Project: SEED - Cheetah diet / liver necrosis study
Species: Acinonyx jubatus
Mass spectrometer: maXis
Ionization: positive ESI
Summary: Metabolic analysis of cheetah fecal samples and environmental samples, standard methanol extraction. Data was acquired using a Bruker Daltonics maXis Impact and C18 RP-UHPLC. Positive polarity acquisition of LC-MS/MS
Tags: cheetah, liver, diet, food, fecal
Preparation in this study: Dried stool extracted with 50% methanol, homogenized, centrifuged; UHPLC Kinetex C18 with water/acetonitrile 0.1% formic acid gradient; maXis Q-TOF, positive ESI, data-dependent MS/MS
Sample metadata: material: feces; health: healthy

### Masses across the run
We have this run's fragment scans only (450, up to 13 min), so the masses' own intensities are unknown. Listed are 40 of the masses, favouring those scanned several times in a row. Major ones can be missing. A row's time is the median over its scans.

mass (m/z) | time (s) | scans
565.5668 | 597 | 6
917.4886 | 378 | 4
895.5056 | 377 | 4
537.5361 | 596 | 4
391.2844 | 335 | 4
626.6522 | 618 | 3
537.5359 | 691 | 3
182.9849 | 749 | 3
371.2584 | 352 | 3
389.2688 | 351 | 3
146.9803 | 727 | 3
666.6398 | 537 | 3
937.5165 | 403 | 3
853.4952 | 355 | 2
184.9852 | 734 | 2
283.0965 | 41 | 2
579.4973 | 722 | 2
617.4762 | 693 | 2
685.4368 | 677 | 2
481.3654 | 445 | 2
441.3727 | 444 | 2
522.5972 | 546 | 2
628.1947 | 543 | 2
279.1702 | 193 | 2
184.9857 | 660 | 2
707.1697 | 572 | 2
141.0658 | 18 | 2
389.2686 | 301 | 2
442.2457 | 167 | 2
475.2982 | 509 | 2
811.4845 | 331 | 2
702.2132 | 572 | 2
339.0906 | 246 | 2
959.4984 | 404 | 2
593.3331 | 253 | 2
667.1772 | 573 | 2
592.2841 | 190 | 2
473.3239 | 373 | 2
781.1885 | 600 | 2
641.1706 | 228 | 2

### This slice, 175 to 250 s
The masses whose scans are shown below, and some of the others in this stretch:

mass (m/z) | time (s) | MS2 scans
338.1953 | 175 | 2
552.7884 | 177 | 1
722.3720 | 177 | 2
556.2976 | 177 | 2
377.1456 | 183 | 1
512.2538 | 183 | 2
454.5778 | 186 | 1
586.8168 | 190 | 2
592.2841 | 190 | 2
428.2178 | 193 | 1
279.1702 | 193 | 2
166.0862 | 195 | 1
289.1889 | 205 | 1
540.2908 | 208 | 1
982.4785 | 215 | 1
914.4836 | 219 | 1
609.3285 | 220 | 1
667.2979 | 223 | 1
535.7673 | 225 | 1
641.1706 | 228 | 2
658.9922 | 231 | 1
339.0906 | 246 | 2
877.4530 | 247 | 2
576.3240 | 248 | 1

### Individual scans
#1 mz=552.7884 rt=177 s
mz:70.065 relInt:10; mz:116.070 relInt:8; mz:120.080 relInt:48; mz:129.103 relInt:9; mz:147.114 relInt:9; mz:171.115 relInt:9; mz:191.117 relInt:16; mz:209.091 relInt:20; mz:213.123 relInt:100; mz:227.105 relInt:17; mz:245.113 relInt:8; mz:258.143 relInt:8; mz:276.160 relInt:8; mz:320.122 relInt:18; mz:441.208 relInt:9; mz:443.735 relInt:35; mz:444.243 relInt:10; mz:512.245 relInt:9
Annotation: Low-mass fragments fit 120.080 C8H10N+, 70.065 C4H8N+. Commonly read as 120.080 (phenylalanine immonium), though other structures fit.

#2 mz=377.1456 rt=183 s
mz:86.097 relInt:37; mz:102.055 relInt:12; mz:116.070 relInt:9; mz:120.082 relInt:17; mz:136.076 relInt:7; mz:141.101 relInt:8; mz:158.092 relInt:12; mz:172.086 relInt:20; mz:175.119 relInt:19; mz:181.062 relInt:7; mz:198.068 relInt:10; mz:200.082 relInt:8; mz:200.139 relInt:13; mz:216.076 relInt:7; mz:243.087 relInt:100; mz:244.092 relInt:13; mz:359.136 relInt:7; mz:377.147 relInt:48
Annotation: [M+H]+ of C17H20N4O6, probably Riboflavin, Cc1cc2nc3c(=O)[nH]c(=O)nc-3n(CC(O)C(O)C(O)CO)c2cc1C. (p = 0.77). Likely class: Pteridines and derivatives.
Structure candidates for C17H20N4O6 [M+H]+, most likely first:
Riboflavin, Cc1cc2nc3c(=O)[nH]c(=O)nc-3n(CC(O)C(O)C(O)CO)c2cc1C (77%)
Cc1cc2nc3[nH]c(=O)n(CC(O)C(O)C(O)CO)c(=O)c3nc2cc1C (6%)
Cc1cc2nc(-c3nnco3)c(=O)n(CC(O)C(O)C(O)CO)c2cc1C (4%)
something else (13%)

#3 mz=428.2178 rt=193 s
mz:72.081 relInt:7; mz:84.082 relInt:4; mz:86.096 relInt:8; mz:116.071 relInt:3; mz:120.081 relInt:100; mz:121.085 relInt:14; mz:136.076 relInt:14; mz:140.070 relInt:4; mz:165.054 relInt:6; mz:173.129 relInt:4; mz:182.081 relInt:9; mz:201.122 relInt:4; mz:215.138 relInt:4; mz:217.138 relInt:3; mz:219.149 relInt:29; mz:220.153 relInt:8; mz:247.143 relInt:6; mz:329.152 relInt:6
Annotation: Tentatively Val-Phe-Tyr, CC(C)C(N)C(=O)NC(Cc1ccccc1)C(=O)NC(Cc1ccc(O)cc1)C(=O)O or a related isomer (C23H29N3O5, [M+H]+). (p = 0.61) Likely class: Polypeptides.

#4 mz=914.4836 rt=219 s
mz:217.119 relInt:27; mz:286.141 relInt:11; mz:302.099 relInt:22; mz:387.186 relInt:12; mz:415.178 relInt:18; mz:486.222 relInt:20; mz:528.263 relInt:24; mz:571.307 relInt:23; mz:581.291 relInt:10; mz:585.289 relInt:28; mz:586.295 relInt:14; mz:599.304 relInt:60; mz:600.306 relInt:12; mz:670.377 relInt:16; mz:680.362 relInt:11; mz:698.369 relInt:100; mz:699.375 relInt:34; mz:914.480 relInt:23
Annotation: Peaks explained: 599.304 C26H43N6O10+, 581.291 C25H45N2O13+, 528.263 C18H38N7O11+, 415.178 C12H27N6O10+, 302.099 C11H16N3O7+, 286.141 C13H16N7O+. Best ion formula, uncertain: C40H68N9O15+. (p = 0.62)

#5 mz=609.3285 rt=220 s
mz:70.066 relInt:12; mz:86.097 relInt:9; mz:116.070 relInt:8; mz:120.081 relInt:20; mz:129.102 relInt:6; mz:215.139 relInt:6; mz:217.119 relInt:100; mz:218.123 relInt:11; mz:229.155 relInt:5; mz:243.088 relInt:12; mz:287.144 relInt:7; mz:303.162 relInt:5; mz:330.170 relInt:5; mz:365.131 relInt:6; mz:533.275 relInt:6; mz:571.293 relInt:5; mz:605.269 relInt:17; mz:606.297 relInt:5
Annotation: Ion C33H45N4O7+, likely [M+H]+ of C33H44N4O7; structure open. This scan alone may not settle the call. (p = 0.84)

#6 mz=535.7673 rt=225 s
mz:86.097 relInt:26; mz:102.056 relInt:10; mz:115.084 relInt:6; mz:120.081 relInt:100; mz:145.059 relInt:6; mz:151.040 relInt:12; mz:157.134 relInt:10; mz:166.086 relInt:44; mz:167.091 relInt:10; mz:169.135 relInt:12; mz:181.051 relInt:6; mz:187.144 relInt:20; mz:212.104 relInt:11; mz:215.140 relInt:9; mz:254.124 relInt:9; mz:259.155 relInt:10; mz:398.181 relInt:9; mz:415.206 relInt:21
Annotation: Low-mass fragments fit 166.086 C9H12NO2+, 157.134 C8H17N2O+, 120.081 C8H10N+. Commonly read as 120.081 (phenylalanine immonium), though other structures fit.

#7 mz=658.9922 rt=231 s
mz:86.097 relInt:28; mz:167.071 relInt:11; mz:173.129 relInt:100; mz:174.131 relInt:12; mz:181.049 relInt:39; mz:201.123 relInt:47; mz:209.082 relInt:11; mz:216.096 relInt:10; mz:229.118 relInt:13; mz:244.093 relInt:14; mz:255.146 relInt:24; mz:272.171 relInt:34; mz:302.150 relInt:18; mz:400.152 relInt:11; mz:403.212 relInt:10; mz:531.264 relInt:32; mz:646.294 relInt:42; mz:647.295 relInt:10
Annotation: Low-mass fragments fit 173.129 C8H17N2O2+, 167.071 C9H11O3+.

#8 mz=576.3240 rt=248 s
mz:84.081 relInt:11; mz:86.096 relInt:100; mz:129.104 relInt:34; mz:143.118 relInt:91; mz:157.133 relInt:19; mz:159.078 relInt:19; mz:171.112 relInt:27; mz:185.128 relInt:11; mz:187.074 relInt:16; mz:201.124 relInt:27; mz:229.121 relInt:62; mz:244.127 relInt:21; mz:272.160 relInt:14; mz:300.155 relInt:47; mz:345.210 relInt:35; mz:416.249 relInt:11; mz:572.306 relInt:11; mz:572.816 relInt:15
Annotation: Low-mass fragments fit 143.118 C7H15N2O+, 86.096 C5H12N+, 84.081 C5H10N+. Commonly read as 86.096 (leucine or isoleucine immonium), though other structures fit.

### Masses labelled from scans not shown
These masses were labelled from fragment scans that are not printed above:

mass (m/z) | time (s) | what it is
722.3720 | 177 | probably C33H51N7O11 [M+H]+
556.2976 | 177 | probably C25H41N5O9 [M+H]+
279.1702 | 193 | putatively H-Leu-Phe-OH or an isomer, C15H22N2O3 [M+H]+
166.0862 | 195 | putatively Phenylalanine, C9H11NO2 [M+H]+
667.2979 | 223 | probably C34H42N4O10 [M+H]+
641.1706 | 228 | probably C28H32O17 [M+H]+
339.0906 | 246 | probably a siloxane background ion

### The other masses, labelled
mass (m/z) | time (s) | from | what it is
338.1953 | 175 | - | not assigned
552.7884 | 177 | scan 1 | not assigned
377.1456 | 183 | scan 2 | likely Riboflavin, C17H20N4O6 [M+H]+
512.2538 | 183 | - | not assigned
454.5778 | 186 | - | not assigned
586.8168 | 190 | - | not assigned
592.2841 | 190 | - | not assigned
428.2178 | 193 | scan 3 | tentatively Val-Phe-Tyr or an isomer, C23H29N3O5 [M+H]+
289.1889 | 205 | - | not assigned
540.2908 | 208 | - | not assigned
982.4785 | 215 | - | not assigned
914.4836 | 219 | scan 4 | tentatively C40H68N9O15+
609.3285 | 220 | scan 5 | probably C33H44N4O7 [M+H]+
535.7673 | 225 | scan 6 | not assigned
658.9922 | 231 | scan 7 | not assigned
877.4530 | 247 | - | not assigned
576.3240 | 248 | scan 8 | not assigned